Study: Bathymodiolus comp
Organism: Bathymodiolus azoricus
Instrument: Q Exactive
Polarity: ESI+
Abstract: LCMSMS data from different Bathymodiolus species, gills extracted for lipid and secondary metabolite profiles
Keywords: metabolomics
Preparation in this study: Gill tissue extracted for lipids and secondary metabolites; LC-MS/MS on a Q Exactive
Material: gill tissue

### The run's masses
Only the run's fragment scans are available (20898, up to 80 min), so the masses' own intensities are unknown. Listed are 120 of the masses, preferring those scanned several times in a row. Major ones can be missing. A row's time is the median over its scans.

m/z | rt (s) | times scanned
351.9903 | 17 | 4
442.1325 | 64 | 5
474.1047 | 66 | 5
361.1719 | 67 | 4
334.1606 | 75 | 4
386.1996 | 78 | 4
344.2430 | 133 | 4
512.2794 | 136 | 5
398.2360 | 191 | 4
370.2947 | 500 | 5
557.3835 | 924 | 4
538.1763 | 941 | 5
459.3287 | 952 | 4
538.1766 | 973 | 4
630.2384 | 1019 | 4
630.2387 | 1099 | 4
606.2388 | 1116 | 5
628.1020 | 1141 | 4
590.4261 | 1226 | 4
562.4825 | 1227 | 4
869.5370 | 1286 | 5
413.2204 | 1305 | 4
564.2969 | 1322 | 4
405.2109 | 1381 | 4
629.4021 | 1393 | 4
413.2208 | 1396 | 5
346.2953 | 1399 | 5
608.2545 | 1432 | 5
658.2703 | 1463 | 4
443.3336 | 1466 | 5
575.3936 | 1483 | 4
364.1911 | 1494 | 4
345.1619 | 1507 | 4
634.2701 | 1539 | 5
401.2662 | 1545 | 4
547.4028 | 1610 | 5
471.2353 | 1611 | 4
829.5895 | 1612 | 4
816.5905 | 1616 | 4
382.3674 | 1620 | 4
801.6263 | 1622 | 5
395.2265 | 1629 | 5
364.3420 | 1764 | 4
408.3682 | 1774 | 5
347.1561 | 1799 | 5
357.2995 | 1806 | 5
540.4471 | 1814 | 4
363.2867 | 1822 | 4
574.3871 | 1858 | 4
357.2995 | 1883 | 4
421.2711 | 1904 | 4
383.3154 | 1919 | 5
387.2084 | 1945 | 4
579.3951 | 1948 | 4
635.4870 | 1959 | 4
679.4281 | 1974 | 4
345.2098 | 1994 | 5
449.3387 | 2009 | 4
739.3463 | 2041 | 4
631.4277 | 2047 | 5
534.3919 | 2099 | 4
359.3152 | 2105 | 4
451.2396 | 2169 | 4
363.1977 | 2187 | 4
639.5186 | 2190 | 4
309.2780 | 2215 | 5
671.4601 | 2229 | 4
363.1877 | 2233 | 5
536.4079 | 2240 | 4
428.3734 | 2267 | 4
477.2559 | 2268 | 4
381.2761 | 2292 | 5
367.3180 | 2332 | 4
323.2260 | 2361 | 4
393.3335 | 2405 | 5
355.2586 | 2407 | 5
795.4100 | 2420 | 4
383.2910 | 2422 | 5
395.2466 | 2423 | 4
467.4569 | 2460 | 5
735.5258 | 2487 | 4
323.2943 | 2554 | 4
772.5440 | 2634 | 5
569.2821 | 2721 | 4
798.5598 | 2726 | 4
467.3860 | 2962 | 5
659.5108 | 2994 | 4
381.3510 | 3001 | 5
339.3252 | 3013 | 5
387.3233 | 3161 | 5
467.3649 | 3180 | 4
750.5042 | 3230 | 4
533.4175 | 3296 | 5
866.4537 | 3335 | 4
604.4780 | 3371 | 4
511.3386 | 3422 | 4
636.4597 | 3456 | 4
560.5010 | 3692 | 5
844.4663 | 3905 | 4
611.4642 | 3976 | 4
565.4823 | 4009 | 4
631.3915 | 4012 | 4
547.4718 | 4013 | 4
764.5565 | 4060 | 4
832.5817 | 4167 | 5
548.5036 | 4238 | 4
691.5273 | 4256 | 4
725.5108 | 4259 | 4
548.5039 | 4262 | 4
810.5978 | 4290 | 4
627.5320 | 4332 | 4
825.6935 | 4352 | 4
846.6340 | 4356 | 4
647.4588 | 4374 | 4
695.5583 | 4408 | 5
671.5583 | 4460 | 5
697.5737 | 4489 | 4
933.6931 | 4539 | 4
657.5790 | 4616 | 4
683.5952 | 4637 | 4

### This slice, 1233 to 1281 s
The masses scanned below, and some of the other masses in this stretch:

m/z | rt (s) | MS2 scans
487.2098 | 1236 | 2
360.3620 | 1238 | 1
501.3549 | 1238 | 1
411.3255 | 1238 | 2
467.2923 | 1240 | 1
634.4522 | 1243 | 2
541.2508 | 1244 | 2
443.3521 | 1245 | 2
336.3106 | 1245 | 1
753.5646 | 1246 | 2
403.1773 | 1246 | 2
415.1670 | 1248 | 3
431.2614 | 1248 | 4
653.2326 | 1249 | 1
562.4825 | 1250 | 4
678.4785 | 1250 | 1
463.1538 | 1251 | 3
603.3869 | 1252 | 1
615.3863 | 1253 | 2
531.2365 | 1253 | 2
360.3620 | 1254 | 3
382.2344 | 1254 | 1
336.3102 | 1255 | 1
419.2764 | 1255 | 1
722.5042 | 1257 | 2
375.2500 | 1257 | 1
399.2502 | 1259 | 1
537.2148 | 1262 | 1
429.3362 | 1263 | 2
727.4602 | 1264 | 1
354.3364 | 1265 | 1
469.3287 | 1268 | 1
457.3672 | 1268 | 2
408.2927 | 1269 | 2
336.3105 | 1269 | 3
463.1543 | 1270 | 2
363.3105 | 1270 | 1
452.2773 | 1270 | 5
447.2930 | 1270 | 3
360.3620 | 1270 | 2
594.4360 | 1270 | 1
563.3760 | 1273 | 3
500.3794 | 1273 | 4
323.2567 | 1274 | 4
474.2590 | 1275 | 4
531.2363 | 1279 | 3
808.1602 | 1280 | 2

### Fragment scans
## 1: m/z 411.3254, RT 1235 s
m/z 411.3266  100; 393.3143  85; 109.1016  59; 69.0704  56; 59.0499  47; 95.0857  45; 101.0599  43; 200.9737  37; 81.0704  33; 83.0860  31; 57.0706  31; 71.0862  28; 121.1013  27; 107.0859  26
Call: The ion is C28H43O2+.
Peak formulas, by exact mass: 57.0706 = C4H9+; 59.0499 = C3H7O+; 69.0704 = C5H9+; 71.0862 = C5H11+; 81.0704 = C6H9+; 83.0860 = C6H11+; 95.0857 = C7H11+; 101.0599 = C5H9O2+; 107.0859 = C8H11+; 109.1016 = C8H13+; 121.1013 = C9H13+; 411.3266 = C28H43O2+ precursor
Possible structures for C28H42O2 [M+H]+ (probability): CC(C=CC(C)C(C)(C)O)C1CCC2C3=CCC4=CC(=O)CCC4(C)C3CCC21C (in silico) (0.10); none of these (0.90)

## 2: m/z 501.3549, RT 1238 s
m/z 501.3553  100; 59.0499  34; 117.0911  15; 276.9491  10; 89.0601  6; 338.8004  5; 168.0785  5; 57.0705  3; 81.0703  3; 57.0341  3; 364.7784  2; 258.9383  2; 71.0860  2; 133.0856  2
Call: Small ions: 117.0911 C6H13O2+, 89.0601 C4H9O2+, 81.0703 C6H9+, 71.0860 C5H11+, 59.0499 C3H7O+, 57.0705 C4H9+, 57.0341 C3H5O+. Formula: undetermined. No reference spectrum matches.

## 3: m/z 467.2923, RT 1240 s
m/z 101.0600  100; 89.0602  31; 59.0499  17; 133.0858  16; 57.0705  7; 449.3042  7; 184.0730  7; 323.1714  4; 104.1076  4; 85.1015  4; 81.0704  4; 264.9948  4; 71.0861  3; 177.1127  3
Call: Tentative composition C28H44KO3+. Another ion of the same compound would help confirm this.
Peak formulas, by exact mass: 57.0705 = C4H9+; 59.0499 = C3H7O+; 85.1015 = C6H13+; 101.0600 = C5H9O2+

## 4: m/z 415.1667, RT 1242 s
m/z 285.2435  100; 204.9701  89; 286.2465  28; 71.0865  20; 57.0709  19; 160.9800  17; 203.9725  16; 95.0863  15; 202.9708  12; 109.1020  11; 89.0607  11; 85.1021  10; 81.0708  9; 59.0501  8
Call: Small ions: 109.1020 C8H13+, 95.0863 C7H11+. Formula: undetermined. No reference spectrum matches.

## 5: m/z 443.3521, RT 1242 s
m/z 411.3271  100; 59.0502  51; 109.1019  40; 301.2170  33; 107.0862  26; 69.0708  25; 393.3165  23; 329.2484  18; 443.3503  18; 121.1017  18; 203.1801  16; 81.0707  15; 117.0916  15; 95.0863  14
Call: Ion C29H47O3+, likely [M+H]+ of C29H46O3; structure open.
Peak formulas, by exact mass: 59.0502 = C3H7O+; 69.0708 = C5H9+; 81.0707 = C6H9+; 95.0863 = C7H11+; 107.0862 = C8H11+; 109.1019 = C8H13+; 117.0916 = C6H13O2+; 121.1017 = C9H13+; 203.1801 = C15H23+; 301.2170 = C20H29O2+; 329.2484 = C22H33O2+; 393.3165 = C28H41O+; 411.3271 = C28H43O2+ (loss of CH4O); 443.3503 = C29H47O3+ precursor

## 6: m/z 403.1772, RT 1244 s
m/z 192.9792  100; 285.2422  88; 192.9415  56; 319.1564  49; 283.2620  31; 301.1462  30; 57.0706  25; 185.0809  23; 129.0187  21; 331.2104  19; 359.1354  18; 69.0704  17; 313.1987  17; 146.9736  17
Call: Small ions: 129.0187 C5H5O4+, 69.0704 C5H9+, 57.0706 C4H9+. Formula: undetermined. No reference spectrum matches.

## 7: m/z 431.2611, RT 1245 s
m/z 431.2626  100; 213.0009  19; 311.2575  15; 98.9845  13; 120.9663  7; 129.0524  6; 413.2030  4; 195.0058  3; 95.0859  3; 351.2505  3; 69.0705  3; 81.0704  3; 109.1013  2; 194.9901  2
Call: Ion C20H40NaO8+, likely [M+Na]+ of C20H40O8; structure open. Another ion of the same compound would help confirm this.
Peak formulas, by exact mass: 69.0705 = C5H9+; 81.0704 = C6H9+; 95.0859 = C7H11+; 109.1013 = C8H13+; 129.0524 = C4H10NaO3+; 351.2505 = C19H36NaO4+ (loss of CH4O4); 431.2626 = C20H40NaO8+ precursor

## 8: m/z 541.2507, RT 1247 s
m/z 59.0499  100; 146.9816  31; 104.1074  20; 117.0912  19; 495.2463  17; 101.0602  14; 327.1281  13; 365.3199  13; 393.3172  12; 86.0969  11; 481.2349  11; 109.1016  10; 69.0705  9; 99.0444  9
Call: Mass differences fit CH2O2 to 495.2463. Small ions: 117.0912 C6H13O2+, 109.1016 C8H13+, 104.1074 C5H14NO+, 101.0602 C5H9O2+, 99.0444 C5H7O2+, 86.0969 C5H12N+, 69.0705 C5H9+, 59.0499 C3H7O+. Formula: undetermined. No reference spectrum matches.

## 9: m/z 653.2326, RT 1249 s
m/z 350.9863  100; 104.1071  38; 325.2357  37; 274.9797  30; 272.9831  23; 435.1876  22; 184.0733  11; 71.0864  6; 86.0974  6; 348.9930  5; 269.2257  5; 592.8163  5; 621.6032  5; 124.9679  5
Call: Small ions: 104.1071 C5H14NO+, 71.0864 C5H11+. Formula: undetermined. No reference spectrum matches.

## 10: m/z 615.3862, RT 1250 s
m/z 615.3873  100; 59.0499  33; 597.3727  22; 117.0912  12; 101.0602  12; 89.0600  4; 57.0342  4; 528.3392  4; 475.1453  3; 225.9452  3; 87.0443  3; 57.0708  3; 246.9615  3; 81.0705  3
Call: Tentative composition C34H56NaO8+.
Peak formulas, by exact mass: 57.0342 = C3H5O+; 57.0708 = C4H9+; 59.0499 = C3H7O+; 81.0705 = C6H9+; 87.0443 = C4H7O2+; 101.0602 = C5H9O2+; 117.0912 = C6H13O2+; 615.3873 = C34H56NaO8+ precursor

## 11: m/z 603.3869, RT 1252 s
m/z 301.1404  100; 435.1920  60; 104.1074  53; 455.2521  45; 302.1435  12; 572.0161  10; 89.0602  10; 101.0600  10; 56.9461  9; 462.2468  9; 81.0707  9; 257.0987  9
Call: Small ions: 104.1074 C5H14NO+, 101.0600 C5H9O2+, 89.0602 C4H9O2+, 81.0707 C6H9+. Formula: undetermined. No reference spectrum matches.

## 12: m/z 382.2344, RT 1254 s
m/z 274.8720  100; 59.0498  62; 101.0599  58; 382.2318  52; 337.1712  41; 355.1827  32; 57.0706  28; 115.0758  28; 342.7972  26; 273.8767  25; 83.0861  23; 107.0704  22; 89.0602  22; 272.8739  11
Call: Small ions: 115.0758 C6H11O2+, 107.0704 C4H11O3+, 101.0599 C5H9O2+, 89.0602 C4H9O2+, 83.0861 C6H11+, 59.0498 C3H7O+, 57.0706 C4H9+. Formula: undetermined. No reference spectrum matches.

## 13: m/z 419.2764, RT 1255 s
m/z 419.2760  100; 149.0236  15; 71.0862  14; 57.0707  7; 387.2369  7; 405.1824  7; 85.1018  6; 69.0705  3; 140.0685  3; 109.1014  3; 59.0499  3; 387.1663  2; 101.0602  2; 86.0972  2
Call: Small ions: 109.1014 C8H13+, 101.0602 C5H9O2+, 86.0972 C5H12N+, 85.1018 C6H13+, 71.0862 C5H11+, 69.0705 C5H9+, 59.0499 C3H7O+, 57.0707 C4H9+. Formula: undetermined. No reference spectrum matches.

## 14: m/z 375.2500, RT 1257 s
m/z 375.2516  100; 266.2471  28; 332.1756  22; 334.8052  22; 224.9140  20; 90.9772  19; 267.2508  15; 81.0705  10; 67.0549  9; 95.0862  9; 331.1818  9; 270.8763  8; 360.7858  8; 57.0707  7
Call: Small ions: 95.0862 C7H11+, 81.0705 C6H9+, 67.0549 C5H7+, 57.0707 C4H9+. Formula: undetermined. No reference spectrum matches.

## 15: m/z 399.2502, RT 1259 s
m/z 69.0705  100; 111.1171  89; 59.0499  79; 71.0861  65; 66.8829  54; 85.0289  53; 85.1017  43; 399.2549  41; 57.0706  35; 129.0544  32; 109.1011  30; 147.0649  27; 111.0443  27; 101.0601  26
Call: Tentative composition C25H35O4+.
Peak formulas, by exact mass: 57.0706 = C4H9+; 59.0499 = C3H7O+; 69.0705 = C5H9+; 71.0861 = C5H11+; 85.0289 = C4H5O2+; 85.1017 = C6H13+; 101.0601 = C5H9O2+; 109.1011 = C8H13+; 111.0443 = C6H7O2+; 111.1171 = C8H15+; 129.0544 = C6H9O3+; 147.0649 = C6H11O4+; 399.2549 = C25H35O4+ precursor

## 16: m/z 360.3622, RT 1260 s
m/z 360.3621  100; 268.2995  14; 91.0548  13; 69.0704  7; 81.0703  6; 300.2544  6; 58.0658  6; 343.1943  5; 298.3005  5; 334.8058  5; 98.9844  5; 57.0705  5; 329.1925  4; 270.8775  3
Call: [M]+ of C25H46N: Cetalkonium, CCCCCCCCCCCCCCCC[N+](C)(C)Cc1ccccc1, or an isomer much like it. Class: Benzene and substituted derivatives.
Peak formulas, by exact mass: 57.0705 = C4H9+; 58.0658 = C3H8N+; 69.0704 = C5H9+; 81.0703 = C6H9+; 91.0548 = C7H7+; 268.2995 = C18H38N+ (loss of C7H8); 360.3621 = C25H46N+ precursor
Possible structures for C25H46N [M]+ (probability): Cetalkonium, CCCCCCCCCCCCCCCC[N+](C)(C)Cc1ccccc1 (0.43); none of these (0.57)

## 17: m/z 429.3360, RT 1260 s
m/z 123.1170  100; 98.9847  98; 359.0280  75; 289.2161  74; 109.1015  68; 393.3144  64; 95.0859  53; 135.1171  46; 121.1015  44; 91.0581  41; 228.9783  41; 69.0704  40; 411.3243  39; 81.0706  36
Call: Ion C28H45O3+, likely [M+H]+ of C28H44O3; structure open.
Peak formulas, by exact mass: 69.0704 = C5H9+; 81.0706 = C6H9+; 95.0859 = C7H11+; 109.1015 = C8H13+; 121.1015 = C9H13+; 123.1170 = C9H15+; 135.1171 = C10H15+; 289.2161 = C19H29O2+
Possible structures for C28H44O3 [M+H]+ (probability): 1alpha,25-dihydroxyvitamin D2, C=C1C(=CC=C2CCCC3(C)C2CCC3C(C)C=CC(C)C(C)(C)O)CC(O)CC1O (0.10); C=C1CCC(O)CC1=CC=C1CCCC2(C)C1CCC2C(C)C=CC(C)(O)C(C)(C)O (0.04); C=C1C(=CC=C2CCCC3(C)C2CCC3C(C)C=CCCC(C)(C)O)CC(O)CC1O (0.03); none of these (0.83)

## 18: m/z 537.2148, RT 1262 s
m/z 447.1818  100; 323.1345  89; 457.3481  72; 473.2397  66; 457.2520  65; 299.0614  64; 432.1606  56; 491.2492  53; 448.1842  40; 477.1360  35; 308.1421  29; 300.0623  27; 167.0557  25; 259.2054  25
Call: Formula: undetermined. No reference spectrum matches.

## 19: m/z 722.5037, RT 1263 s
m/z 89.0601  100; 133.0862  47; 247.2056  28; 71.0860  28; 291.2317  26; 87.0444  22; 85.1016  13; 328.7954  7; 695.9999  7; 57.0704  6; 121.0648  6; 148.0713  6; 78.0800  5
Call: [M+NH4]+ of C37H68O12; a weak lead is CCCCCCCCCc1ccc(OCCOCCOCCOCCOCCOCCOCCOCCOCCOCCOCCO)cc1 or something close to it. Class: Phenol ethers.
Peak formulas, by exact mass: 57.0704 = C4H9+; 71.0860 = C5H11+; 85.1016 = C6H13+; 87.0444 = C4H7O2+; 89.0601 = C4H9O2+; 121.0648 = C8H9O+; 133.0862 = C6H13O3+; 247.2056 = C17H27O+; 291.2317 = C19H31O2+
Possible structures for C37H68O12 [M+NH4]+ (probability): CCCCCCCCCc1ccc(OCCOCCOCCOCCOCCOCCOCCOCCOCCOCCOCCO)cc1 (0.37); CCCCCCC(C)(C)c1ccc(OCCOCCOCCOCCOCCOCCOCCOCCOCCOCCOCCO)cc1 (0.11); CCC(C)CCC(CC)c1ccc(OCCOCCOCCOCCOCCOCCOCCOCCOCCOCCOCCO)cc1 (0.06); none of these (0.46)

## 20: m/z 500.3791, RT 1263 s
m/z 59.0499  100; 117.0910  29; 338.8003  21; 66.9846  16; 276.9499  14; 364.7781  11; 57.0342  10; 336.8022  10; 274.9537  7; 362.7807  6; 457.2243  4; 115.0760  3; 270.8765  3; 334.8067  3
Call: [M+NH4]+ of C24H50O9: PPG (8), CC(O)COC(C)COC(C)COC(C)COC(C)COC(C)COC(C)COC(C)CO, or an isomer much like it. Class: Organooxygen compounds.
Peak formulas, by exact mass: 57.0342 = C3H5O+; 59.0499 = C3H7O+; 117.0910 = C6H13O2+
Possible structures for C24H50O9 [M+NH4]+ (probability): PPG (8), CC(O)COC(C)COC(C)COC(C)COC(C)COC(C)COC(C)COC(C)CO (0.40); CC(O)COC(C)COC(C)COC(C)COCC(C)OCC(C)OCC(C)OCC(C)O (0.10); none of these (0.50)

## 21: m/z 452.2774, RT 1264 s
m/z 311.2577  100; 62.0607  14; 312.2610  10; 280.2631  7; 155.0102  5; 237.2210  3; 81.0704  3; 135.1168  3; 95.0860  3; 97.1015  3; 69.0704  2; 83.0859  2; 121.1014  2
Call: Lipid: LPE 16:1 (C21H42NO7P, [M+H]+). Double-bond position and branching are not determined.
Peak formulas, by exact mass: 62.0607 = C2H8NO+; 155.0102 = C3H8O5P+; 280.2631 = C18H34NO+; 311.2577 = C19H35O3+

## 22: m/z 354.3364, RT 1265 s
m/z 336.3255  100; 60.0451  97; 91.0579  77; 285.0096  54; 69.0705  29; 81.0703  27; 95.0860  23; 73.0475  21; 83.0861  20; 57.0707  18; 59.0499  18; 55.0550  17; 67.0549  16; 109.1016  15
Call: The ion is C22H44NO2+.
Peak formulas, by exact mass: 55.0550 = C4H7+; 57.0707 = C4H9+; 59.0499 = C3H7O+; 60.0451 = C2H6NO+; 67.0549 = C5H7+; 69.0705 = C5H9+; 81.0703 = C6H9+; 83.0861 = C6H11+; 95.0860 = C7H11+; 109.1016 = C8H13+

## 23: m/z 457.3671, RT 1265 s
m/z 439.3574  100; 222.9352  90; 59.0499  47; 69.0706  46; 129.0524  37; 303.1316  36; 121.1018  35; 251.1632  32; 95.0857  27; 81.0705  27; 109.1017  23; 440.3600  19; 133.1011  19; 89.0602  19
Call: Ion C30H49O3+, likely [M+H]+ of C30H48O3; structure open.
Peak formulas, by exact mass: 59.0499 = C3H7O+; 69.0706 = C5H9+; 81.0705 = C6H9+; 95.0857 = C7H11+; 109.1017 = C8H13+; 121.1018 = C9H13+; 133.1011 = C10H13+; 439.3574 = C30H47O2+ (loss of H2O)

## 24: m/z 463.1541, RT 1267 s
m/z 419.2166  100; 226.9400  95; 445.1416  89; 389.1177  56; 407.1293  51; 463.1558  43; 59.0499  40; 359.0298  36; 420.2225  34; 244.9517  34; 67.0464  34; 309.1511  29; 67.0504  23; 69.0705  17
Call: Small ions: 69.0705 C5H9+, 59.0499 C3H7O+. Formula: undetermined. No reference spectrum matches.

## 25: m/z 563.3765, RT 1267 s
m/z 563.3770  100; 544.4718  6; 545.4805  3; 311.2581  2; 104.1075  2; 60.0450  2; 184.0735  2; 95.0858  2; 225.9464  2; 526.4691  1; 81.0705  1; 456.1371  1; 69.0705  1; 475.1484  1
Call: Small ions: 104.1075 C5H14NO+, 95.0858 C7H11+, 81.0705 C6H9+, 69.0705 C5H9+, 60.0450 C2H6NO+. Formula: undetermined. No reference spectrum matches.

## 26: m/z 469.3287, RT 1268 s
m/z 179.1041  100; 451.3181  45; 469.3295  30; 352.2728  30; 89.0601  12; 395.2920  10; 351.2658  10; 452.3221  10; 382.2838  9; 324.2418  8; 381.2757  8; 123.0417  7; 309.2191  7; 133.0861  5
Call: Tentative composition C28H46NaO4+.
Peak formulas, by exact mass: 123.0417 = C5H8NaO2+; 179.1041 = C9H16NaO2+; 309.2191 = C20H30NaO+; 351.2658 = C23H36NaO+; 395.2920 = C25H40NaO2+ (loss of C3H6O2); 451.3181 = C28H44NaO3+ (loss of H2O); 469.3295 = C28H46NaO4+ precursor

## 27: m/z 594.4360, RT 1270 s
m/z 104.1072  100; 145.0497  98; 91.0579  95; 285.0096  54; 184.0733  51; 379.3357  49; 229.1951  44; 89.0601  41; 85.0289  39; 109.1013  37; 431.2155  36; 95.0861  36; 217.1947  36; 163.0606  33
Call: Small ions: 163.0606 C6H11O5+, 109.1013 C8H13+, 104.1072 C5H14NO+, 95.0861 C7H11+, 89.0601 C4H9O2+, 85.0289 C4H5O2+. Formula: undetermined. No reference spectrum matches.

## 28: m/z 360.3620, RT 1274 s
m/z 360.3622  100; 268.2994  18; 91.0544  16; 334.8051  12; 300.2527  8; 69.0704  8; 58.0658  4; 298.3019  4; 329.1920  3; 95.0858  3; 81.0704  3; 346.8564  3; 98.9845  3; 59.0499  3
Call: The ion is C25H46N+.

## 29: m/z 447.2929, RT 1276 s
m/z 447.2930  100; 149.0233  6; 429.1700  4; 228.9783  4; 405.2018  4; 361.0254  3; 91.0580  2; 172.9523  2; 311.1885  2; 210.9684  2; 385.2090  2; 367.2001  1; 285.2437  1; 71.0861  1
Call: The ion is C21H44NaO8+. Another ion of the same compound would help confirm this.

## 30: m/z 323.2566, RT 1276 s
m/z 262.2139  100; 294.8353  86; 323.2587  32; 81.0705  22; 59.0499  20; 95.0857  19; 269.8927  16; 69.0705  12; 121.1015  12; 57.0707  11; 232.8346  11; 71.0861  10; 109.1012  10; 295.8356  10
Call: Tentative composition C20H35O3+. This spectrum alone may not be enough to confirm it. Some main peaks are unassigned, so the spectrum may be mixed.

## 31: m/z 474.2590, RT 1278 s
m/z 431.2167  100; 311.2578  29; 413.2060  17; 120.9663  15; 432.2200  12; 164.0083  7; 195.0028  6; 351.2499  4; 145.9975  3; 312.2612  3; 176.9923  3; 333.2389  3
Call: Tentatively the lipid LPE 16:1 (C21H42NO7P, [M+Na]+).
Peak formulas, by exact mass: 164.0083 = C2H8NNaO4P+; 195.0028 = C3H9NaO6P+; 413.2060 = C19H35NaO6P+ (loss of C2H7NO); 431.2167 = C19H37NaO7P+ (loss of C2H5N)

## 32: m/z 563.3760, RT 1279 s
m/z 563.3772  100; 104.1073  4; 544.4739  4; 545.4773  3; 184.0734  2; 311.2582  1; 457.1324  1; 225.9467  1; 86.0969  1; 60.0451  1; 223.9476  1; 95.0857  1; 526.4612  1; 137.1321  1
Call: Small ions: 104.1073 C5H14NO+, 95.0857 C7H11+, 86.0969 C5H12N+, 60.0451 C2H6NO+. Formula: undetermined. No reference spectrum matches.

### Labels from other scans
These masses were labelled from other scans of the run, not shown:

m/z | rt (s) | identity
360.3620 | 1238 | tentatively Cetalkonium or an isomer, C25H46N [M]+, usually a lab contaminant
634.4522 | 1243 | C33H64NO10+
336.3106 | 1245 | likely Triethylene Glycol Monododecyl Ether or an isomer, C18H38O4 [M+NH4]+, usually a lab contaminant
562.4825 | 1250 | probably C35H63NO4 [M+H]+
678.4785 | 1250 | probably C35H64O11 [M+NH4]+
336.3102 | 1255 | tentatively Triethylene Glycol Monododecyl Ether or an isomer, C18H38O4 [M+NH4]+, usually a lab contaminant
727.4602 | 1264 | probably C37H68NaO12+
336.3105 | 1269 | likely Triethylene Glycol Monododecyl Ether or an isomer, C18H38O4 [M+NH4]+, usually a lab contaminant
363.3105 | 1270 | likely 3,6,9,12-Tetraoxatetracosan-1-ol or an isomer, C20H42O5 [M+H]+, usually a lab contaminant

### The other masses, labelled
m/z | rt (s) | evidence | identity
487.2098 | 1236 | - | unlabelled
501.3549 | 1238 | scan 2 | unlabelled
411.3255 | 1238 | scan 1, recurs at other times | C28H43O2+ (perhaps background, or a peak's tail)
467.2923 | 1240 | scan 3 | tentatively C28H44KO3+
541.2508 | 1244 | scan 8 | unlabelled
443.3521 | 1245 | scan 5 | probably C29H46O3 [M+H]+
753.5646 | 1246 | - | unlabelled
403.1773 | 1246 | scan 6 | unlabelled
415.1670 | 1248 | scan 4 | unlabelled
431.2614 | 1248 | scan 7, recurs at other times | probably C20H40O8 [M+Na]+ (perhaps background, or a peak's tail)
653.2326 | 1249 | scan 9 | unlabelled
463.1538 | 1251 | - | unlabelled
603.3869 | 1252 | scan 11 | unlabelled
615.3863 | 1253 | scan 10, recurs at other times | tentatively C34H56NaO8+ (perhaps background, or a peak's tail)
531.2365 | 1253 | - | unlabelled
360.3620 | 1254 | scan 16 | Cetalkonium or an isomer, C25H46N [M]+, usually a lab contaminant
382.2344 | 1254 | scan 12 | unlabelled
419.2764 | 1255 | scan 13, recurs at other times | unlabelled (perhaps background, or a peak's tail)
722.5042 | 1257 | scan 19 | tentatively CCCCCCCCCc1ccc(OCCOCCOCCOCCOCCOCCOCCOCCOCCOCCOCCO)cc1 or an isomer, C37H68O12 [M+NH4]+, usually a lab contaminant
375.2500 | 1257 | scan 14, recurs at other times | unlabelled (perhaps background, or a peak's tail)
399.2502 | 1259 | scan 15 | tentatively C25H35O4+
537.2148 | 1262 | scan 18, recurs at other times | unlabelled (perhaps background, or a peak's tail)
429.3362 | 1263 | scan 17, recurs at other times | probably C28H44O3 [M+H]+ (perhaps background, or a peak's tail)
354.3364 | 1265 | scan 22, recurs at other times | C22H44NO2+ (perhaps background, or a peak's tail)
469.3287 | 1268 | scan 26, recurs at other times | tentatively C28H46NaO4+ (perhaps background, or a peak's tail)
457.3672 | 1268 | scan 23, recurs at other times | probably C30H48O3 [M+H]+ (perhaps background, or a peak's tail)
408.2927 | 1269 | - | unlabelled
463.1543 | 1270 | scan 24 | unlabelled
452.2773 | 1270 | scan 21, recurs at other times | LPE 16:1, C21H42NO7P [M+H]+ (perhaps background, or a peak's tail)
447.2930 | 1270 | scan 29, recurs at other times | probably C21H44NaO8+ (perhaps background, or a peak's tail)
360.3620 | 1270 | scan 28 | probably C25H46N+
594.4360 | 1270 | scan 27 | unlabelled
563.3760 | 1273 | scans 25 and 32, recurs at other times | unlabelled (perhaps background, or a peak's tail)
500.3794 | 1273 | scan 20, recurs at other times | PPG (8) or an isomer, C24H50O9 [M+NH4]+, usually a lab contaminant (perhaps background, or a peak's tail)
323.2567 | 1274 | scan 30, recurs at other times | tentatively C20H35O3+ (the spectrum may be mixed) (perhaps background, or a peak's tail)
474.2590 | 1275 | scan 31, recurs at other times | tentatively LPE 16:1, C21H42NO7P [M+Na]+ (perhaps background, or a peak's tail)
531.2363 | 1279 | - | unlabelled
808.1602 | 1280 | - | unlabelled